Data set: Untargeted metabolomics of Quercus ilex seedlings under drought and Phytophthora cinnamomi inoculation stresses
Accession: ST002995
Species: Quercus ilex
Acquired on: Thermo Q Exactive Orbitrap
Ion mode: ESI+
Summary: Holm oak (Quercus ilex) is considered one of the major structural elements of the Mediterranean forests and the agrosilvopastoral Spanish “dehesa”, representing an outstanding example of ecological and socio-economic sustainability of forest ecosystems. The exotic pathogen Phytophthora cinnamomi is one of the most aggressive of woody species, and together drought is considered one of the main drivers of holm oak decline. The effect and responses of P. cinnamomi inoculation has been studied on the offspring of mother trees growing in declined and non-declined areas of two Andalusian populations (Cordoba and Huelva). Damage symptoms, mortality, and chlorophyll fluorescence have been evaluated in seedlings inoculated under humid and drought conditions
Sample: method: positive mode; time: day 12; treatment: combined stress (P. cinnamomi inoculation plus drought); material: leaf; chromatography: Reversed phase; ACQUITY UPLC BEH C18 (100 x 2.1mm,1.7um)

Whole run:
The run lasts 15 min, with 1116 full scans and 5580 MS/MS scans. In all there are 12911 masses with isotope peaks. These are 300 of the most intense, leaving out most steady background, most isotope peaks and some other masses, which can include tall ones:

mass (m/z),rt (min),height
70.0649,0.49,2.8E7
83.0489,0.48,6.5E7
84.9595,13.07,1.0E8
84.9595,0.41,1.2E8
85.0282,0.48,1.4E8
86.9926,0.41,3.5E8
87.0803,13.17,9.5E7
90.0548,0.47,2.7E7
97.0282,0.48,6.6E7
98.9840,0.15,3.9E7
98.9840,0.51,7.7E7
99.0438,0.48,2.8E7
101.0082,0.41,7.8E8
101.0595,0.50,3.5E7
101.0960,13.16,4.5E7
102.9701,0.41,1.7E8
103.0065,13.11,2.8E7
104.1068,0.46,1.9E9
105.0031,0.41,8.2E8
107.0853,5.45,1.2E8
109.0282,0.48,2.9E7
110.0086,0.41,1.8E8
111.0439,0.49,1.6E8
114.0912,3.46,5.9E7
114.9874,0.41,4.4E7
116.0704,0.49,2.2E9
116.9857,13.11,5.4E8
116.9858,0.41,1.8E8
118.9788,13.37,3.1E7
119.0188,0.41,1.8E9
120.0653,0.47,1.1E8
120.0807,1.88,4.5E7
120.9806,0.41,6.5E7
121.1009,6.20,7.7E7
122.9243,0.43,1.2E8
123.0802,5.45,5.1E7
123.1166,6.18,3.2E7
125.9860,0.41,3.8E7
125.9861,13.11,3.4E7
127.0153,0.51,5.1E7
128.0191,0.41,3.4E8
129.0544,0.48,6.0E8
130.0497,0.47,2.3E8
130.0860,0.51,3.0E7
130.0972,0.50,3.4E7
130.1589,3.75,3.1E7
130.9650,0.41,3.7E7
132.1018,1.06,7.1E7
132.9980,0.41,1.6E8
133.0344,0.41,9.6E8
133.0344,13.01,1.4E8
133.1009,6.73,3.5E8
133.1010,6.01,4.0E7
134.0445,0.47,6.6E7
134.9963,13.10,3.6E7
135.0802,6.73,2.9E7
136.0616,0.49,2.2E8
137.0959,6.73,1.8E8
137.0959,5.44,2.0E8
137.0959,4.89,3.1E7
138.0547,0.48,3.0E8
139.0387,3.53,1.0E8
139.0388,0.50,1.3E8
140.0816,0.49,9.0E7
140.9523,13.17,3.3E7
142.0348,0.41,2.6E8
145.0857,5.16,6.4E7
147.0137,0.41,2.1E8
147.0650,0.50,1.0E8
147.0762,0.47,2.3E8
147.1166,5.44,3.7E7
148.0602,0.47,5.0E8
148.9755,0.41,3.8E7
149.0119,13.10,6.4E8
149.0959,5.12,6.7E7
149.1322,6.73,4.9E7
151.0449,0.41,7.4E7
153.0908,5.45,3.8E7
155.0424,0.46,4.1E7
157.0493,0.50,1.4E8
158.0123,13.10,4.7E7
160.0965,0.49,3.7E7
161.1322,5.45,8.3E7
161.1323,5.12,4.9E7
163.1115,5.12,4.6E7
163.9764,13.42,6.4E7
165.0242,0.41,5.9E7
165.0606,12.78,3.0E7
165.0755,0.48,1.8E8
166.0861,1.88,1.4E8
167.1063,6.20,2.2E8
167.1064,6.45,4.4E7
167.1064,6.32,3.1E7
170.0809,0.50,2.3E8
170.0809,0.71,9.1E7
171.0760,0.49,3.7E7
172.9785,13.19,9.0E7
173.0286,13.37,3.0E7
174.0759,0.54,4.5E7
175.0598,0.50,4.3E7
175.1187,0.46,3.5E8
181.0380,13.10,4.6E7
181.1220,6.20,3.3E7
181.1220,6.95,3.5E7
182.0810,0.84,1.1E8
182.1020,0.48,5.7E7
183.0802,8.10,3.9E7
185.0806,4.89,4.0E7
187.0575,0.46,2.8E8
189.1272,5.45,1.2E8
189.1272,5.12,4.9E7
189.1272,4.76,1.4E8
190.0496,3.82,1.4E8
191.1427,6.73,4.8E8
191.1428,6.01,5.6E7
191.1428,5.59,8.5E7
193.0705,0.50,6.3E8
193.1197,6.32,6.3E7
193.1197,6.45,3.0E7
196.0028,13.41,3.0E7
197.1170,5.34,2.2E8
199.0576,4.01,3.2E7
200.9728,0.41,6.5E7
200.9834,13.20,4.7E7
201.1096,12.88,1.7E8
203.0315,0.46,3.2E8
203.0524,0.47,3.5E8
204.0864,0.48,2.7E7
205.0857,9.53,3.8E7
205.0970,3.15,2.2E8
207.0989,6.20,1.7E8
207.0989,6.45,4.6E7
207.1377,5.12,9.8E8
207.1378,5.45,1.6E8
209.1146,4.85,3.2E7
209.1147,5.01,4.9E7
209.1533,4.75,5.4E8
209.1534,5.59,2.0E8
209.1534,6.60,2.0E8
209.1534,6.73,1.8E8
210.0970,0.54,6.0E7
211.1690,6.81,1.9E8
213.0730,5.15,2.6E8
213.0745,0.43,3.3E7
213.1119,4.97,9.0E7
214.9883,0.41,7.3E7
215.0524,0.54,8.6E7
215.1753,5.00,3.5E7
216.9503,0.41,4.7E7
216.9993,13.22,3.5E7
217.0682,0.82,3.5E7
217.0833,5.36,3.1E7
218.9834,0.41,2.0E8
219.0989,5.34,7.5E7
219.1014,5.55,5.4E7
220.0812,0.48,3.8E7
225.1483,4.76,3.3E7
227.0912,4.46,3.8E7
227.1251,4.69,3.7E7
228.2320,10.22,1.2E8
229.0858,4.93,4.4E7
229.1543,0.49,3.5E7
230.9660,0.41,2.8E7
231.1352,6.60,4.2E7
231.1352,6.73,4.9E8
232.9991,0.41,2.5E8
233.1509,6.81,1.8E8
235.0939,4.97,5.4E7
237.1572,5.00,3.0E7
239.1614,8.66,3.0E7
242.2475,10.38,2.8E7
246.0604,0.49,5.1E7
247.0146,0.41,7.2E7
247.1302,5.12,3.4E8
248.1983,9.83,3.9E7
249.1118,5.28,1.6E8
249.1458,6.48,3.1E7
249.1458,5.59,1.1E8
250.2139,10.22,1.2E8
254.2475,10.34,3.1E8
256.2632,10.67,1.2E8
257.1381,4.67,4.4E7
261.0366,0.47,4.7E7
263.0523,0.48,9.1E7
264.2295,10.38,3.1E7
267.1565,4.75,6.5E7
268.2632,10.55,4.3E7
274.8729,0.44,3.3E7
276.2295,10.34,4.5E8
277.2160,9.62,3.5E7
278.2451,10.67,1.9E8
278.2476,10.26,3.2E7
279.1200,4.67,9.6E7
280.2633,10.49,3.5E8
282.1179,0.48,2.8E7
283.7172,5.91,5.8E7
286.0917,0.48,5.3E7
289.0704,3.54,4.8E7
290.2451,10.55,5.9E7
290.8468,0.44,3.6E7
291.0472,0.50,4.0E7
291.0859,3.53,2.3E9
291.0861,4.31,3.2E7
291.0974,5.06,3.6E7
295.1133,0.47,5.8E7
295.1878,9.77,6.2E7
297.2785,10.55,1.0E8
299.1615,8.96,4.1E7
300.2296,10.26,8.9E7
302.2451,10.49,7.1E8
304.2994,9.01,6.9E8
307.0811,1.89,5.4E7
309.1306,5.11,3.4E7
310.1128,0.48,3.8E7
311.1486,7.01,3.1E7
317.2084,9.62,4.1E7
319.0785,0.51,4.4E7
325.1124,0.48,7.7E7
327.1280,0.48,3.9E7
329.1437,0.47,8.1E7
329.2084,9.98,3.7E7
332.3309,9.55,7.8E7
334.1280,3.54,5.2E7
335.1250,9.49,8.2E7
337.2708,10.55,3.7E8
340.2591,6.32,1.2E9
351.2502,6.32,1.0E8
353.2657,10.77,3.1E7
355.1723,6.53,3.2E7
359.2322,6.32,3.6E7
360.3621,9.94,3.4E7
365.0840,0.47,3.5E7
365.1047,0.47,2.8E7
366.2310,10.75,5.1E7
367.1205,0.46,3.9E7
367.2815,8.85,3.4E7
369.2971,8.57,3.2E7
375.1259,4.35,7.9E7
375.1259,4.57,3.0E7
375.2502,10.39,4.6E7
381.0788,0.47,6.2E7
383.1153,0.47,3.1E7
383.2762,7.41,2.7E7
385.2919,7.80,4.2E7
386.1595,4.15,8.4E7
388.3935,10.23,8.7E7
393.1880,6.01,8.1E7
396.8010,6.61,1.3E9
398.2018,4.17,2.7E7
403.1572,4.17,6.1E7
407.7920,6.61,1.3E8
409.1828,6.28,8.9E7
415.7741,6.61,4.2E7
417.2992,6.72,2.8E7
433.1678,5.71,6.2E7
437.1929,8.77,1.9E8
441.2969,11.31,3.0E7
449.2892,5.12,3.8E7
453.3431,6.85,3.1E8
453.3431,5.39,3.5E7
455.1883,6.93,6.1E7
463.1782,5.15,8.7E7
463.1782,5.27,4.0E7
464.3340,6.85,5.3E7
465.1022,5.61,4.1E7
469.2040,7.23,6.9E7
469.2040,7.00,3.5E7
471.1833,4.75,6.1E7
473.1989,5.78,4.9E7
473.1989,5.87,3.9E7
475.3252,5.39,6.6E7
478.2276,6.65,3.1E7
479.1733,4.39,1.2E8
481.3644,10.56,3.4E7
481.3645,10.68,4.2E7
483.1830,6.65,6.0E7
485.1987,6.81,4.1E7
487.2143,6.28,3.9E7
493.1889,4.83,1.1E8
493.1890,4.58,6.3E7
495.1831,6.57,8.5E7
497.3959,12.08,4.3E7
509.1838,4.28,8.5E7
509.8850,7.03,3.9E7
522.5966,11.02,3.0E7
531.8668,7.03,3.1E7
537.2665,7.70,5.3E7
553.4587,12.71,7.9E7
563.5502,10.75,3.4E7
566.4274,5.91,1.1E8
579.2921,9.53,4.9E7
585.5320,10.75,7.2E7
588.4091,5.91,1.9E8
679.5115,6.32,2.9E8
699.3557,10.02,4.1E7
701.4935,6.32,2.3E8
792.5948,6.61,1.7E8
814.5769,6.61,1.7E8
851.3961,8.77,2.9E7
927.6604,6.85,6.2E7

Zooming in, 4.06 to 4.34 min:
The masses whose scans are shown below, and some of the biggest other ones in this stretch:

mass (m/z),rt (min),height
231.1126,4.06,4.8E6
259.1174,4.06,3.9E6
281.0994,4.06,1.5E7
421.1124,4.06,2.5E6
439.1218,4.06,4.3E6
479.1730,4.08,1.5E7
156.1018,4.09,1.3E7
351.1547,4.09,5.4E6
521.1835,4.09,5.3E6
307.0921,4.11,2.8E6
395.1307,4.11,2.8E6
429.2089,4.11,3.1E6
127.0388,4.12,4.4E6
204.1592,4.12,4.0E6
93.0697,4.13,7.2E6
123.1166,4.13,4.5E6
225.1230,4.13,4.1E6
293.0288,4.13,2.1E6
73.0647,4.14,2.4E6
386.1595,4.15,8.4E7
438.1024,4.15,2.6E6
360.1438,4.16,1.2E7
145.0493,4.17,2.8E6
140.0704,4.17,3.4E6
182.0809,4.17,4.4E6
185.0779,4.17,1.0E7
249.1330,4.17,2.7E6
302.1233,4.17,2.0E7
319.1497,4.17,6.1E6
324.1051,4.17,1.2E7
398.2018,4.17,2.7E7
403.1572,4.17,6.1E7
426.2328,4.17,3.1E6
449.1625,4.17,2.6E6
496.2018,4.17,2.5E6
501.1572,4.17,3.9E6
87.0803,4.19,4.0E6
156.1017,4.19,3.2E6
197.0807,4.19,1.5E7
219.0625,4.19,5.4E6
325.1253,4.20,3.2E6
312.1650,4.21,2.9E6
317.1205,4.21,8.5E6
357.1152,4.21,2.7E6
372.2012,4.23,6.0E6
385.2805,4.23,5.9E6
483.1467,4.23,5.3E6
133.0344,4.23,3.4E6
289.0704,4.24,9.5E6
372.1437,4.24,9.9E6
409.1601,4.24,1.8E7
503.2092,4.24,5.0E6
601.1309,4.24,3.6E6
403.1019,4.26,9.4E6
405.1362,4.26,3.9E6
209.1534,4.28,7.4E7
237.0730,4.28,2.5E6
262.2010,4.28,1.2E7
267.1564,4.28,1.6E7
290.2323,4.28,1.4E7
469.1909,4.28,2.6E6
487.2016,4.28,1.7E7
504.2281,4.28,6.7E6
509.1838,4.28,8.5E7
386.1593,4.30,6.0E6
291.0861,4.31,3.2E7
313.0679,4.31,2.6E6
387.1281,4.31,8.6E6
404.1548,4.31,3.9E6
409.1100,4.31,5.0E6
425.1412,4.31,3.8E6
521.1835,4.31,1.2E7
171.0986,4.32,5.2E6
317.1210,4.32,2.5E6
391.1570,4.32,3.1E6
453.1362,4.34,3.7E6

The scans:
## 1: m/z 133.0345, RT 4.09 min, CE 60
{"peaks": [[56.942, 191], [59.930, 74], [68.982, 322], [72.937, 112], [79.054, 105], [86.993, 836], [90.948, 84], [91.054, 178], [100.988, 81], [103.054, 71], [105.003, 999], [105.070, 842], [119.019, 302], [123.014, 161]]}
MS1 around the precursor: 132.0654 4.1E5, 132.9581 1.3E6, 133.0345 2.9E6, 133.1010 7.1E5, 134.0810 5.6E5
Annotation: Reads as magnesium adduct ion (MgC3H9O4+). Estimated probability 0.97.

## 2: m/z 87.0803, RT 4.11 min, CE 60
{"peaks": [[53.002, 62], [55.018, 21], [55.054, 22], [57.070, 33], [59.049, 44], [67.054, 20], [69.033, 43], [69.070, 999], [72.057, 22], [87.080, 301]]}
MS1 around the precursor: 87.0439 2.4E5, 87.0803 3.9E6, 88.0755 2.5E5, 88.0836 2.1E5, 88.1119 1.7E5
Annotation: Ion C5H11O+, likely [M+H]+ of C5H10O; structure open. Estimated probability 0.99.
Chance of each structure for C5H10O [M+H]+: Cyclopentanol, OC1CCCC1 (0.25) | 2-Methyltetrahydrofuran, CC1CCCO1 (0.05) | Isoprenol, C=C(C)CCO (0.04) | Tetrahydropyran, C1CCOCC1 (0.03) | not listed (0.63)
Peak assignments: 59.049: C3H7O+ | 69.070: C5H9+ | 87.080: C5H11O+ (precursor)

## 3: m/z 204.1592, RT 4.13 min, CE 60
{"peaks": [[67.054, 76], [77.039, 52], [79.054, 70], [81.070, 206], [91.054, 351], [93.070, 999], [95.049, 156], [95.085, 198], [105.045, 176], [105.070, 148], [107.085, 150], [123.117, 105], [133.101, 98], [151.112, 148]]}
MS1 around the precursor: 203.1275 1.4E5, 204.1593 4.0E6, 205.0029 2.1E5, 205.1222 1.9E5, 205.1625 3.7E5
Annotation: Ion formula C10H22NO3+; adduct and structure open. Estimated probability 1.00. Class: Prenol lipids.
Peak assignments: 67.054: C5H7+ | 77.039: C6H5+ | 79.054: C6H7+ | 81.070: C6H9+ | 91.054: C7H7+ | 93.070: C7H9+ | 95.049: C6H7O+ | 95.085: C7H11+ | 105.070: C8H9+ | 107.085: C8H11+ | 123.117: C9H15+ | 133.101: C10H13+ | 151.112: C10H15O+

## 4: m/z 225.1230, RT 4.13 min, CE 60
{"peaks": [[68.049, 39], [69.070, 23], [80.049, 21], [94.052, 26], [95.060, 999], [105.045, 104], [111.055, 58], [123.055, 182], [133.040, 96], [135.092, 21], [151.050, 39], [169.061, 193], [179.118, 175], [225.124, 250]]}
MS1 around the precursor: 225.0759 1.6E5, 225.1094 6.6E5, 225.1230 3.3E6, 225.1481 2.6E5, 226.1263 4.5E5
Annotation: Ion C11H17N2O3+, likely [M+H]+ of C11H16N2O3; structure open. Estimated probability 0.84.
Peak assignments: 95.060: C5H7N2+ | 105.045: C6H5N2+ | 111.055: C5H7N2O+ | 123.055: C6H7N2O+ | 169.061: C7H9N2O3+ | 179.118: C10H15N2O+ | 225.124: C11H17N2O3+ (precursor)

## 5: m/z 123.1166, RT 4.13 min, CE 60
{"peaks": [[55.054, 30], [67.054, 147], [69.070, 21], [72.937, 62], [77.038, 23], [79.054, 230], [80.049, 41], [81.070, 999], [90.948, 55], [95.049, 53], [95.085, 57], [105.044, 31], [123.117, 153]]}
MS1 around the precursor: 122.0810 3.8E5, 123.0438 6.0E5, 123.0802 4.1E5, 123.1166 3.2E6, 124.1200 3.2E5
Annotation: Ion formula C9H15+; adduct and structure open. Estimated probability 1.00.
Peak assignments: 67.054: C5H7+ | 79.054: C6H7+ | 81.070: C6H9+ | 95.085: C7H11+ | 123.117: C9H15+ (precursor)

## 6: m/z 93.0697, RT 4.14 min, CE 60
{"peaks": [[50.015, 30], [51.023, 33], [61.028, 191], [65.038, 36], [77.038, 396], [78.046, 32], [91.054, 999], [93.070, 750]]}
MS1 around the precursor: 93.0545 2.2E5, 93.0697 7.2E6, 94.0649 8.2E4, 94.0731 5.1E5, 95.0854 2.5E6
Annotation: Ion formula probably C7H9+.

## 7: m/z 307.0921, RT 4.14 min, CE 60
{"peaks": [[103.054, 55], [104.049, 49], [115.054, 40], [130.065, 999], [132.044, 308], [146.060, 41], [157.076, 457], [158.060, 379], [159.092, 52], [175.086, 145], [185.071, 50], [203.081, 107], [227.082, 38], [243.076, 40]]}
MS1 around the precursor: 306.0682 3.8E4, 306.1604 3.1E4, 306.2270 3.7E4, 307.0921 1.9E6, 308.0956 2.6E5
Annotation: Ion C14H15N2O6+, likely [M+H]+ of C14H14N2O6; structure open. Estimated probability 0.94.
Peak assignments: 103.054: C8H7+ | 104.049: C7H6N+ | 115.054: C9H7+ | 130.065: C9H8N+ | 132.044: C8H6NO+ | 146.060: C9H8NO+ | 157.076: C10H9N2+ | 158.060: C10H8NO+ | 159.092: C10H11N2+ | 175.086: C10H11N2O+ | 185.071: C11H9N2O+ | 203.081: C11H11N2O2+

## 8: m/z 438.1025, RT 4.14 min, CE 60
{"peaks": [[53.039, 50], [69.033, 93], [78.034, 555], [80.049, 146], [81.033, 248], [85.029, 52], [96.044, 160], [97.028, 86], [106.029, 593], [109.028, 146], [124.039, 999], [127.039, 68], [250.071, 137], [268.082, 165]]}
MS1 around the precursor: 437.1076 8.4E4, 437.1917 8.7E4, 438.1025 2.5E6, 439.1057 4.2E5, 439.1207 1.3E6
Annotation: Ion formula C19H20NO11+; adduct and structure open. Estimated probability 1.00.
Peak assignments: 53.039: C4H5+ | 69.033: C4H5O+ | 78.034: C5H4N+ | 80.049: C5H6N+ | 81.033: C5H5O+ | 85.029: C4H5O2+ | 96.044: C5H6NO+ | 97.028: C5H5O2+ | 106.029: C6H4NO+ | 109.028: C6H5O2+ | 124.039: C6H6NO2+ | 127.039: C6H7O3+ | 250.071: C12H12NO5+ | 268.082: C12H14NO6+

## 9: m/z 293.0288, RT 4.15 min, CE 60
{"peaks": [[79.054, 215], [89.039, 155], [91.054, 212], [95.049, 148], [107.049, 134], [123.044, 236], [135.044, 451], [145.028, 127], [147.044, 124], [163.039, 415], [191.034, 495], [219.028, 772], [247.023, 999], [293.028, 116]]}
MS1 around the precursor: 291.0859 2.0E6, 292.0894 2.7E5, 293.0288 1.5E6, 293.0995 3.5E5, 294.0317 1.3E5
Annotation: Ion C13H9O8+, likely [M+H]+ of C13H8O8; structure open. Estimated probability 0.96.
Chance of each structure for C13H8O8 [M+H]+: O=C(O)Cc1c2c3c(cc(O)c(O)c3oc1=O)C(=O)OC2 (0.24) | Brevifolincarboxylic acid, O=C1CC(C(=O)O)c2c1oc(=O)c1cc(O)c(O)c(O)c21 (0.12) | O=C1CC(C(=O)O)c2oc3c(O)c(O)c(O)cc3c(=O)c21 (0.04) | not listed (0.60)
Peak assignments: 89.039: C7H5+ | 145.028: C9H5O2+ | 147.044: C9H7O2+ | 163.039: C9H7O3+ | 191.034: C10H7O4+ | 219.028: C11H7O5+ | 247.023: C12H7O6+ | 293.028: C13H9O8+ (precursor)

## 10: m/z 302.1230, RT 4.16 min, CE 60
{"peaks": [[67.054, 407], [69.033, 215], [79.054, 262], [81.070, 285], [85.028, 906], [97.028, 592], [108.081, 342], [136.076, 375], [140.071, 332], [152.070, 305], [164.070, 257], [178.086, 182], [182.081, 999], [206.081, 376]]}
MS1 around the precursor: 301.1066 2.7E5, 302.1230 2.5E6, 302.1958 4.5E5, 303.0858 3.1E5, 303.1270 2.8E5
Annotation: Ion formula C13H20NO7+; adduct and structure open. Estimated probability 0.99.
Peak assignments: 67.054: C5H7+ | 69.033: C4H5O+ | 79.054: C6H7+ | 81.070: C6H9+ | 85.028: C4H5O2+ | 97.028: C5H5O2+ | 108.081: C7H10N+ | 136.076: C8H10NO+ | 140.071: C7H10NO2+ | 152.070: C8H10NO2+ | 164.070: C9H10NO2+ | 178.086: C10H12NO2+ | 182.081: C9H12NO3+ | 206.081: C11H12NO3+

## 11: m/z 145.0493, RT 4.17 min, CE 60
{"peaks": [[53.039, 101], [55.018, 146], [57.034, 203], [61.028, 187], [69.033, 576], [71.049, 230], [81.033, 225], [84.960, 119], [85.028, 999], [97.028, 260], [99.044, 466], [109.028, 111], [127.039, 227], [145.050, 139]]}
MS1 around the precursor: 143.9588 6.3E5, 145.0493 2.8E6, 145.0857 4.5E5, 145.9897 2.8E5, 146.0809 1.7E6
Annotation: Ion formula C6H9O4+; adduct and structure open. Estimated probability 1.00.
Peak assignments: 53.039: C4H5+ | 55.018: C3H3O+ | 57.034: C3H5O+ | 61.028: C2H5O2+ | 69.033: C4H5O+ | 71.049: C4H7O+ | 81.033: C5H5O+ | 85.028: C4H5O2+ | 97.028: C5H5O2+ | 99.044: C5H7O2+ | 109.028: C6H5O2+ | 127.039: C6H7O3+ | 145.050: C6H9O4+ (precursor)

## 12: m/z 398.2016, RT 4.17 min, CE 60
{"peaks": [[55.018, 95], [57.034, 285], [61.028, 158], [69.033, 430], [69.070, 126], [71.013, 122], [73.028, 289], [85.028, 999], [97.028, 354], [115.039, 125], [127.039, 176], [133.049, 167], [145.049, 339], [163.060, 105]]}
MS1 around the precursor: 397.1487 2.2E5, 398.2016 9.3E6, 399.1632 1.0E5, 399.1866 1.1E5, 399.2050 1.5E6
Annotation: [M+NH4]+ of C16H28O10; a weak lead is C=C(C)CCOC1OC(COC2OCC(O)C(O)C2O)C(O)C(O)C1O or something close to it. Estimated probability 0.52. Class: Fatty Acyls.
Peak assignments: 55.018: C3H3O+ | 57.034: C3H5O+ | 61.028: C2H5O2+ | 69.033: C4H5O+ | 69.070: C5H9+ | 71.013: C3H3O2+ | 73.028: C3H5O2+ | 85.028: C4H5O2+ | 97.028: C5H5O2+ | 115.039: C5H7O3+ | 127.039: C6H7O3+ | 133.049: C5H9O4+ | 145.049: C6H9O4+ | 163.060: C6H11O5+

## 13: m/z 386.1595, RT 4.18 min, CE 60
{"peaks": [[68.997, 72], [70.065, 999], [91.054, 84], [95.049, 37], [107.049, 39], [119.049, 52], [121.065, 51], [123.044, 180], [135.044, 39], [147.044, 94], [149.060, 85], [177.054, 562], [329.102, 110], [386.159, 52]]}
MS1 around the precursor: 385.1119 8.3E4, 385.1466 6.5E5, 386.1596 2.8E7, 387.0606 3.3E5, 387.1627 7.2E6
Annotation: Ion formula probably C21H24NO6+. Another ion of the same compound would help confirm this. Estimated probability 0.85.
Peak assignments: 68.997: C3HO2+ | 70.065: C4H8N+ | 91.054: C7H7+ | 119.049: C8H7O+ | 121.065: C8H9O+ | 123.044: C7H7O2+ | 147.044: C9H7O2+ | 149.060: C9H9O2+ | 177.054: C10H9O3+ | 329.102: C18H17O6+ | 386.159: C21H24NO6+ (precursor)

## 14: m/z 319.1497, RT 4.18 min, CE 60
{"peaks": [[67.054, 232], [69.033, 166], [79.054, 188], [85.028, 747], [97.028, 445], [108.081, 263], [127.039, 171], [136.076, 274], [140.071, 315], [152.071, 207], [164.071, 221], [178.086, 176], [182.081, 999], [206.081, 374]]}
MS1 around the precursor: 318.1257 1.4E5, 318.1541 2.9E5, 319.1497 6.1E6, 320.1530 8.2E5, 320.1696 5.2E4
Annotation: Elutes with scan 10, and the two masses fit one molecule, C13H19NO7, as [M+H]+ there and [M+NH4]+ here. That would make the ion C13H23N2O7+.
Chance of each structure for C13H19NO7 [M+NH4]+: CCC1=C(C)C(=O)N(C2OC(CO)C(O)C(O)C2O)C1=O (0.28) | not listed (0.72)
Peak assignments: 67.054: C5H7+ | 69.033: C4H5O+ | 79.054: C6H7+ | 85.028: C4H5O2+ | 97.028: C5H5O2+ | 108.081: C7H10N+ | 127.039: C6H7O3+ | 136.076: C8H10NO+ | 140.071: C7H10NO2+ | 152.071: C8H10NO2+ | 164.071: C9H10NO2+ | 178.086: C10H12NO2+ | 182.081: C9H12NO3+ | 206.081: C11H12NO3+

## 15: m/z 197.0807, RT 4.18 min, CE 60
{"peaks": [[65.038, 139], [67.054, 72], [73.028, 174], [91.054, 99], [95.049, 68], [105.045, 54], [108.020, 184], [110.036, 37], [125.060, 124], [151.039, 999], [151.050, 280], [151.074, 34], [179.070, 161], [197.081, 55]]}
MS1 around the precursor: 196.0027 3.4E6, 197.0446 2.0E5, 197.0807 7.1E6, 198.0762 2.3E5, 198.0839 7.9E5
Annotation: Tentatively beta-Hydroxypropiovanillone, COc1cc(C(=O)CCO)ccc1O (C10H12O4, [M+H]+). Estimated probability 0.62.
Chance of each structure for C10H12O4 [M+H]+: beta-Hydroxypropiovanillone, COc1cc(C(=O)CCO)ccc1O (0.62) | Ethyl vanillate, CCOC(=O)c1ccc(O)c(OC)c1 (0.04) | not listed (0.34)
Peak assignments: 65.038: C5H5+ | 67.054: C5H7+ | 73.028: C3H5O2+ | 91.054: C7H7+ | 95.049: C6H7O+ | 108.020: C6H4O2+• | 125.060: C7H9O2+ | 151.039: C8H7O3+ | 179.070: C10H11O3+ | 197.081: C10H13O4+ (precursor)

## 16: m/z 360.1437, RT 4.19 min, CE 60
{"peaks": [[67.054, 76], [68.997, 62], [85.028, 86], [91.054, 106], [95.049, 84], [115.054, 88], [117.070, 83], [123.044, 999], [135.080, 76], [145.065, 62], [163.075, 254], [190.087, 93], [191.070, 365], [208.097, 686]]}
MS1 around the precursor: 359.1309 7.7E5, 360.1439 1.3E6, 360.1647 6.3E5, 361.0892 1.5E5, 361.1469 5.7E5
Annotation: Ion C19H22NO6+, likely [M+H]+ of C19H21NO6; structure open. Estimated probability 0.98. Class: Flavonoids.
Chance of each structure for C19H21NO6 [M+H]+: Oc1ccc(C2Oc3cc(O)c(C4CCCN4)c(O)c3CC2O)cc1O (in silico) (0.12) | Oc1ccc(C2Oc3c(c(O)cc(O)c3C3CCCN3)CC2O)cc1O (in silico) (0.06) | not listed (0.82)
Peak assignments: 67.054: C5H7+ | 68.997: C3HO2+ | 85.028: C4H5O2+ | 91.054: C7H7+ | 95.049: C6H7O+ | 115.054: C9H7+ | 117.070: C9H9+ | 123.044: C7H7O2+ | 135.080: C9H11O+ | 145.065: C10H9O+ | 163.075: C10H11O2+ | 190.087: C11H12NO2+ | 191.070: C11H11O3+ | 208.097: C11H14NO3+

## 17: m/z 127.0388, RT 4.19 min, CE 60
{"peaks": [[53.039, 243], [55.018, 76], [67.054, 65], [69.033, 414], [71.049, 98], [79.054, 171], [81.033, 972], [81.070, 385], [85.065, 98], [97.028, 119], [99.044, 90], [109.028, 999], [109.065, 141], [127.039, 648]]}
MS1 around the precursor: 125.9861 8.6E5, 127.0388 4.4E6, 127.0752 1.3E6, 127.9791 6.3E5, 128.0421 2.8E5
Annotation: Ion formula C6H7O3+; adduct and structure open. Estimated probability 1.00. Class: Organooxygen compounds.
Peak assignments: 53.039: C4H5+ | 55.018: C3H3O+ | 69.033: C4H5O+ | 71.049: C4H7O+ | 81.033: C5H5O+ | 97.028: C5H5O2+ | 99.044: C5H7O2+ | 109.028: C6H5O2+ | 127.039: C6H7O3+ (precursor)

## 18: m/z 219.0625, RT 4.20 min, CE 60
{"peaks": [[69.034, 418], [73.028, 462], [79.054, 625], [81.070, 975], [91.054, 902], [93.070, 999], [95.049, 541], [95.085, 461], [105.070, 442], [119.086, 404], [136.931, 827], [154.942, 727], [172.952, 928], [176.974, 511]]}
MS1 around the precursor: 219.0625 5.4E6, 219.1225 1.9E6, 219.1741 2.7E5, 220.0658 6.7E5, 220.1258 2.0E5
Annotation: Elutes with scan 15, and together they fit one molecule, C10H12O4, as [M+H]+ there and [M+Na]+ here. Tentatively beta-Hydroxypropiovanillone, COc1cc(C(=O)CCO)ccc1O (C10H12O4, [M+Na]+). Another ion of the same compound would help confirm this. Estimated probability 0.62.
Peak assignments: 69.034: C4H5O+ | 73.028: C3H5O2+ | 79.054: C6H7+ | 81.070: C6H9+ | 91.054: C7H7+ | 93.070: C7H9+ | 95.049: C6H7O+ | 95.085: C7H11+ | 105.070: C8H9+

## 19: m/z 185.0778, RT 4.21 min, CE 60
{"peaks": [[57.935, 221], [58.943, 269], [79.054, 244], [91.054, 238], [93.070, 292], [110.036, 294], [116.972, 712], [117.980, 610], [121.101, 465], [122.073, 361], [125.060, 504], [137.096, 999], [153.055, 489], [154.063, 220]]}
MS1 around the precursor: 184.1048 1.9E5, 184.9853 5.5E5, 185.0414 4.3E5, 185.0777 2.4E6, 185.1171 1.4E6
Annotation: No confident match or formula. The spectrum may be mixed.

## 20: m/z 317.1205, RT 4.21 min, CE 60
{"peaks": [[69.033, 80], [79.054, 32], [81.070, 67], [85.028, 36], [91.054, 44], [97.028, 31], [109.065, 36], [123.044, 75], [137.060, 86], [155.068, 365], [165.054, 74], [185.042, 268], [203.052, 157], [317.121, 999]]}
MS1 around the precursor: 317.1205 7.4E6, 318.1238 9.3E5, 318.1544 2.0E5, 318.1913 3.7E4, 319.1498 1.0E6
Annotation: Ion C12H22NaO8+, likely [M+Na]+ of C12H22O8; structure open. Estimated probability 0.91.
Peak assignments: 69.033: C4H5O+ | 79.054: C6H7+ | 81.070: C6H9+ | 85.028: C4H5O2+ | 91.054: C7H7+ | 97.028: C5H5O2+ | 109.065: C7H9O+ | 123.044: C7H7O2+ | 137.060: C8H9O2+ | 155.068: C6H12NaO3+ | 165.054: C9H9O3+ | 185.042: C6H10NaO5+ | 203.052: C6H12NaO6+ | 317.121: C12H22NaO8+ (precursor)

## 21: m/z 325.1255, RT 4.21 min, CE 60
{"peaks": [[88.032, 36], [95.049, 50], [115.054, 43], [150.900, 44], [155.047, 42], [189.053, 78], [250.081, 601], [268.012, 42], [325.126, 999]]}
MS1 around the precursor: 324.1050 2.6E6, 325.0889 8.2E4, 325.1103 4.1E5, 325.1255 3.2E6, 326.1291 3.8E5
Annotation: Ion formula probably C14H22NaO7+. A better scan would help confirm this. Estimated probability 0.72.
Peak assignments: 95.049: C6H7O+ | 115.054: C9H7+ | 189.053: C9H10NaO3+ | 250.081: C11H15NaO5+• | 325.126: C14H22NaO7+ (precursor)

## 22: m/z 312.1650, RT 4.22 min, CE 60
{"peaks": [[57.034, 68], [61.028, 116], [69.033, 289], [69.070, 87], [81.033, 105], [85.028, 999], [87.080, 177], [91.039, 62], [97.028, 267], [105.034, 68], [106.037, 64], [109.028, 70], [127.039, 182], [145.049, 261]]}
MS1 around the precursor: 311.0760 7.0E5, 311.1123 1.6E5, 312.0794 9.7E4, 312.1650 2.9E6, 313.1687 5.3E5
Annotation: Elutes with scan 20, and the two masses fit one molecule, C12H22O8, as [M+Na]+ there and [M+NH4]+ here. So this ion is probably C12H26NO8+.
Peak assignments: 57.034: C3H5O+ | 61.028: C2H5O2+ | 69.033: C4H5O+ | 69.070: C5H9+ | 81.033: C5H5O+ | 85.028: C4H5O2+ | 87.080: C5H11O+ | 91.039: C3H7O3+ | 97.028: C5H5O2+ | 105.034: C7H5O+ | 109.028: C6H5O2+ | 127.039: C6H7O3+ | 145.049: C6H9O4+

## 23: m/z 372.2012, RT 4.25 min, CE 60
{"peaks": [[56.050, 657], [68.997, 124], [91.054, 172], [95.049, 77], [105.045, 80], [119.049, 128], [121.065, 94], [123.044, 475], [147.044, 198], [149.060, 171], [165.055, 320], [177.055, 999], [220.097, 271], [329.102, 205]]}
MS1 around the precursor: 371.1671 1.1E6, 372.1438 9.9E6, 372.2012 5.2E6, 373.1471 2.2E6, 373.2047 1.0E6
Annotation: Ion formula probably C18H30NO7+. Estimated probability 0.53. The spectrum may be mixed.
Peak assignments: 56.050: C3H6N+ | 68.997: C3HO2+ | 91.054: C7H7+ | 95.049: C6H7O+ | 119.049: C8H7O+ | 121.065: C8H9O+ | 123.044: C7H7O2+ | 147.044: C9H7O2+ | 149.060: C9H9O2+ | 165.055: C9H9O3+ | 177.055: C10H9O3+

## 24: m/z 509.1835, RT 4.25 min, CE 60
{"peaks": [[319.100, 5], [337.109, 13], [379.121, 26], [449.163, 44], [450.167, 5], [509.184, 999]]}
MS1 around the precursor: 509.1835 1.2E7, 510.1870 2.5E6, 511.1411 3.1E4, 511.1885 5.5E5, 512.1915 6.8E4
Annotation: Ion formula probably C19H34NaO14+. Estimated probability 0.74.
Peak assignments: 319.100: C11H20NaO9+ | 337.109: C11H22NaO10+ | 379.121: C13H24NaO11+ | 449.163: C17H30NaO12+ | 509.184: C19H34NaO14+ (precursor)

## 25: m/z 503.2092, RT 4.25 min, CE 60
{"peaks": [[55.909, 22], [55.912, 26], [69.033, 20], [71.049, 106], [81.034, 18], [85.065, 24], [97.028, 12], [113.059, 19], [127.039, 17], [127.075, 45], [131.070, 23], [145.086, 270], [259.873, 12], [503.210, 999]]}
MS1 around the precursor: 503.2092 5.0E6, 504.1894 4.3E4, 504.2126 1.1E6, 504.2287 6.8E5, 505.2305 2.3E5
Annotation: Fragments with one fitting formula: 145.086 C7H13O3+, 131.070 C6H11O3+, 127.075 C7H11O2+, 127.039 C6H7O3+, 113.059 C6H9O2+, 85.065 C5H9O+, 81.034 C5H5O+, 71.049 C4H7O+, 69.033 C4H5O+. Candidate ion formulas, none certain: C21H36NaO12+ 0.45; C27H35O7S+ 0.14.

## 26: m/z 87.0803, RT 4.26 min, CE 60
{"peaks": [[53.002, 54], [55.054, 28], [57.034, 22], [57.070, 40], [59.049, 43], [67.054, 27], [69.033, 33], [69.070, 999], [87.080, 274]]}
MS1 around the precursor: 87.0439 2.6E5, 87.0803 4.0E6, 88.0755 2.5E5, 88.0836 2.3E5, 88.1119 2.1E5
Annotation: Ion formula C5H11O+; adduct and structure open. Estimated probability 1.00.
Peak assignments: 57.070: C4H9+ | 59.049: C3H7O+ | 69.070: C5H9+ | 87.080: C5H11O+ (precursor)

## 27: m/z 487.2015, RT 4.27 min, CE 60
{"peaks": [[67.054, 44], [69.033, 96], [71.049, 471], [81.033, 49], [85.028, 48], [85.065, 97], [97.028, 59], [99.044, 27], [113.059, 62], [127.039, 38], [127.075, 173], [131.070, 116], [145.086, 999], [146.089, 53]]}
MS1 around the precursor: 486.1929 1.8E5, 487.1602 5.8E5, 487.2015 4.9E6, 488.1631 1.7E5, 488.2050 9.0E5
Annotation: Comes out with scan 24, and together they fit one molecule, C19H34O14, as [M+Na]+ there and [M+H]+ here. So this ion is probably C19H35O14+.
Peak assignments: 67.054: C5H7+ | 69.033: C4H5O+ | 71.049: C4H7O+ | 81.033: C5H5O+ | 85.028: C4H5O2+ | 85.065: C5H9O+ | 97.028: C5H5O2+ | 113.059: C6H9O2+ | 127.075: C7H11O2+ | 131.070: C6H11O3+ | 145.086: C7H13O3+

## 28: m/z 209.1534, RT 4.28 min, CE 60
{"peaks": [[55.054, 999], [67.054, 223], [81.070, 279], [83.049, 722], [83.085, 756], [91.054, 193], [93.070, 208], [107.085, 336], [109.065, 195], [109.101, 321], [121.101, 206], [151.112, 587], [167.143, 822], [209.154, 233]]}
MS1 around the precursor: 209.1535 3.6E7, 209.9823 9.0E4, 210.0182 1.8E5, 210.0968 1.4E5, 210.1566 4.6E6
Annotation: Ion formula C13H21O2+; adduct and structure open. Estimated probability 1.00.
Peak assignments: 55.054: C4H7+ | 67.054: C5H7+ | 81.070: C6H9+ | 83.049: C5H7O+ | 83.085: C6H11+ | 91.054: C7H7+ | 93.070: C7H9+ | 107.085: C8H11+ | 109.065: C7H9O+ | 109.101: C8H13+ | 121.101: C9H13+ | 151.112: C10H15O+ | 167.143: C11H19O+ | 209.154: C13H21O2+ (precursor)

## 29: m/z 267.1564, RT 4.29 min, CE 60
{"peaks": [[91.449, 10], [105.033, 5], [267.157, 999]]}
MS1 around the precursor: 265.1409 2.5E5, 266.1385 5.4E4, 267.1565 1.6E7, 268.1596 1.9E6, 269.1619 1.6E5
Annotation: Ion formula C13H24NaO4+; adduct and structure open. Another ion of the same compound would help confirm this.

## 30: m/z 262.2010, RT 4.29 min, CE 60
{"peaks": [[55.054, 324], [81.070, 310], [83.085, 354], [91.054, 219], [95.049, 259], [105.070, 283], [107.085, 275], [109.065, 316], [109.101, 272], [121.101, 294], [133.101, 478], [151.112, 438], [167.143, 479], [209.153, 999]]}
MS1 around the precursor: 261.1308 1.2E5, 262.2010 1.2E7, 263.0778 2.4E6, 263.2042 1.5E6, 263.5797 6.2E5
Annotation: Ion formula C13H28NO4+; adduct and structure open. Estimated probability 0.98.
Peak assignments: 55.054: C4H7+ | 81.070: C6H9+ | 83.085: C6H11+ | 91.054: C7H7+ | 95.049: C6H7O+ | 105.070: C8H9+ | 107.085: C8H11+ | 109.065: C7H9O+ | 109.101: C8H13+ | 121.101: C9H13+ | 133.101: C10H13+ | 151.112: C10H15O+ | 167.143: C11H19O+ | 209.153: C13H21O2+

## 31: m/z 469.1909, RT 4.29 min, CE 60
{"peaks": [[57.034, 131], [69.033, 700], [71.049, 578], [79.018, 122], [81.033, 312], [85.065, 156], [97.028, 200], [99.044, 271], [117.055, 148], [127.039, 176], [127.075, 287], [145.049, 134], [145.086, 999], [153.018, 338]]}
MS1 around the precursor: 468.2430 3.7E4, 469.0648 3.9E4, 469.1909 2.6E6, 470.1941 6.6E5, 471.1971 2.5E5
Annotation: Elutes with scan 27, and together they fit one molecule, C19H34O14, as [M+H]+ there and [M+H-H2O]+ here. So this ion is probably C19H33O13+.
Peak assignments: 57.034: C3H5O+ | 69.033: C4H5O+ | 71.049: C4H7O+ | 79.018: C5H3O+ | 81.033: C5H5O+ | 85.065: C5H9O+ | 97.028: C5H5O2+ | 99.044: C5H7O2+ | 117.055: C5H9O3+ | 127.039: C6H7O3+ | 127.075: C7H11O2+ | 145.049: C6H9O4+ | 145.086: C7H13O3+ | 153.018: C7H5O4+

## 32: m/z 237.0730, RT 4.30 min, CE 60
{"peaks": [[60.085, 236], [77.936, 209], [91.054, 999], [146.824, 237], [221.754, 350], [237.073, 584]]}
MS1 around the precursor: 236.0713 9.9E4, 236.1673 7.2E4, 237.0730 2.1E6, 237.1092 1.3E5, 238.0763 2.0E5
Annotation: Ion formula C10H14NaO5+; adduct and structure open. Another ion of the same compound would help confirm this.

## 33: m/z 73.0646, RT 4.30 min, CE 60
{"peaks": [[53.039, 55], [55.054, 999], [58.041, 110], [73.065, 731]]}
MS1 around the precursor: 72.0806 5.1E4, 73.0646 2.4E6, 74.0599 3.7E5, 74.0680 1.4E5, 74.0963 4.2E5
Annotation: Ion C4H9O+, likely [M+H]+ of C4H8O; structure open. Estimated probability 0.95. Class: Organooxygen compounds.
Chance of each structure for C4H8O [M+H]+: Butanone, CCC(C)=O (0.30) | 2-methylpropanal, CC(C)C=O (0.11) | not listed (0.59)
Peak assignments: 55.054: C4H7+ | 73.065: C4H9O+ (precursor)

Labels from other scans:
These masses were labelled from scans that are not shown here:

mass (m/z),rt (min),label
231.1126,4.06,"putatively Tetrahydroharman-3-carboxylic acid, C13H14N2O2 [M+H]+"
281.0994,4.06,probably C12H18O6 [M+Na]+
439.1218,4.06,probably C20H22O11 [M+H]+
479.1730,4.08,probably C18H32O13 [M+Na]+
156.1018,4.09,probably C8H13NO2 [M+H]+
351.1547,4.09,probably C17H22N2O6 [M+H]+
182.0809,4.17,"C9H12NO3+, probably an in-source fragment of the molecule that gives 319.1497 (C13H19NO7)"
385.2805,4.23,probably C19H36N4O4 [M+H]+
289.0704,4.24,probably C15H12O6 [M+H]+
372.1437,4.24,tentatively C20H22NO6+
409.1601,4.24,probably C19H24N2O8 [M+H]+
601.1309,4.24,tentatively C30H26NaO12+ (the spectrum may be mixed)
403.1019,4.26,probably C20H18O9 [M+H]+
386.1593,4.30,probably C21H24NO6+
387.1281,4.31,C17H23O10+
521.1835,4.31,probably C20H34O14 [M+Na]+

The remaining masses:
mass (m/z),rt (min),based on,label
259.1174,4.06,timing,probably [M+H]+ of the molecule that gives 281.0994 (C12H18O6)
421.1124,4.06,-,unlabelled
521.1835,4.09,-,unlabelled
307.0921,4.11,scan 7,probably C14H14N2O6 [M+H]+
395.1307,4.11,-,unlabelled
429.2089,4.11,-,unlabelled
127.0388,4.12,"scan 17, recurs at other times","C6H7O3+ (perhaps background, or a peak's tail)"
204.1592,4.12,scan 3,C10H22NO3+
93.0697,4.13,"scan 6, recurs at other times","tentatively C7H9+ (perhaps background, or a peak's tail)"
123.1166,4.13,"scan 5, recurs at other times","C9H15+ (perhaps background, or a peak's tail)"
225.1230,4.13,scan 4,probably C11H16N2O3 [M+H]+
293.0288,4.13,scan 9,probably C13H8O8 [M+H]+
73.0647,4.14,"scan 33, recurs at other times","probably C4H8O [M+H]+ (perhaps background, or a peak's tail)"
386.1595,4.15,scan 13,tentatively C21H24NO6+
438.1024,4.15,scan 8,C19H20NO11+
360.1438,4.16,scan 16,probably C19H21NO6 [M+H]+
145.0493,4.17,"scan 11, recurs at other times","C6H9O4+ (perhaps background, or a peak's tail)"
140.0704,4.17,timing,probably an in-source fragment of the molecule that gives 319.1497 (C13H19NO7)
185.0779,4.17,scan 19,unlabelled
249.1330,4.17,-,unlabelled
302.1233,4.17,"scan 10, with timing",probably [M+H]+ of the molecule that gives 319.1497 (C13H19NO7)
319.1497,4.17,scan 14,probably C13H19NO7 [M+NH4]+
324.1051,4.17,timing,probably [M+Na]+ of the molecule that gives 319.1497 (C13H19NO7)
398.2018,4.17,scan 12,"tentatively C=C(C)CCOC1OC(COC2OCC(O)C(O)C2O)C(O)C(O)C1O or an isomer, C16H28O10 [M+NH4]+"
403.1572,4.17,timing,probably [M+Na]+ of the molecule that gives 398.2018 (tentatively C=C(C)CCOC1OC(COC2OCC(O)C(O)C2O)C(O)C(O)C1O or an isomer)
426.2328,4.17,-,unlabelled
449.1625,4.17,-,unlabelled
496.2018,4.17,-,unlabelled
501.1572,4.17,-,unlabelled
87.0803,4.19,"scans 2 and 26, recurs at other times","probably C5H10O [M+H]+ (perhaps background, or a peak's tail)"
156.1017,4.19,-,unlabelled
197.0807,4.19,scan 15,"tentatively beta-Hydroxypropiovanillone, C10H12O4 [M+H]+"
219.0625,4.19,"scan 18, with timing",probably [M+Na]+ of the molecule that gives 197.0807 (tentatively beta-Hydroxypropiovanillone)
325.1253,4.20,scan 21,tentatively C14H22NaO7+
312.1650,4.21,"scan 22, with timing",probably [M+NH4]+ of the molecule that gives 317.1205 (C12H22O8)
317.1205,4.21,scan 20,probably C12H22O8 [M+Na]+
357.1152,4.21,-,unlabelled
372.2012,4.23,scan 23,tentatively C18H30NO7+ (the spectrum may be mixed)
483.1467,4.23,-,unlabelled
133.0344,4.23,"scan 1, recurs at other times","probably a magnesium adduct ion (perhaps background, or a peak's tail)"
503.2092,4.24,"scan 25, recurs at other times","unlabelled (perhaps background, or a peak's tail)"
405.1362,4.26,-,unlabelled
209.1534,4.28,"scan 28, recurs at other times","C13H21O2+ (perhaps background, or a peak's tail)"
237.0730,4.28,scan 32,probably C10H14NaO5+
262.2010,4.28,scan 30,C13H28NO4+
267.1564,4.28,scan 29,probably C13H24NaO4+
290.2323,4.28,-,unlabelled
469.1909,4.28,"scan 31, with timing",probably [M+H-H2O]+ of the molecule that gives 487.2016 (C19H34O14)
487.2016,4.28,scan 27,probably C19H34O14 [M+H]+
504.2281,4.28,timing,probably [M+NH4]+ of the molecule that gives 487.2016 (C19H34O14)
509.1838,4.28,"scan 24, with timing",probably [M+Na]+ of the molecule that gives 487.2016 (C19H34O14)
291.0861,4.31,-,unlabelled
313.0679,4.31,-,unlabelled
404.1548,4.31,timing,probably [M+NH4]+ of the molecule that gives 387.1281 (C17H22O10)
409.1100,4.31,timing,probably [M+Na]+ of the molecule that gives 387.1281 (C17H22O10)
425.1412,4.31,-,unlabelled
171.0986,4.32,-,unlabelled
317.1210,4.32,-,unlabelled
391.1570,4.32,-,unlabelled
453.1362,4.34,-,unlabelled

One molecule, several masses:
- At 4.06 min, 2 masses probably come from one molecule, C12H18O6: 281.0994 [M+Na]+ and 259.1174 [M+H]+.
- At 4.17 min, 2 masses probably come from one molecule, tentatively C=C(C)CCOC1OC(COC2OCC(O)C(O)C2O)C(O)C(O)C1O or an isomer (C16H28O10): 398.2018 [M+NH4]+ and 403.1572 [M+Na]+.
- At 4.17 min, 5 masses probably come from one molecule, C13H19NO7: 319.1497 [M+NH4]+, 302.1233 [M+H]+, 324.1051 [M+Na]+, 140.0704 fragment and 182.0809 fragment.
- At 4.19 min, 2 masses probably come from one molecule, tentatively beta-Hydroxypropiovanillone (C10H12O4): 197.0807 [M+H]+ and 219.0625 [M+Na]+.
- At 4.21 min, 2 masses probably come from one molecule, C12H22O8: 317.1205 [M+Na]+ and 312.1650 [M+NH4]+.
- At 4.28 min, 4 masses probably come from one molecule, C19H34O14: 487.2016 [M+H]+, 509.1838 [M+Na]+, 504.2281 [M+NH4]+ and 469.1909 [M+H-H2O]+.
- At 4.31 min, 3 masses probably come from one molecule, C17H22O10: 387.1281 [M+H]+, 409.1100 [M+Na]+ and 404.1548 [M+NH4]+.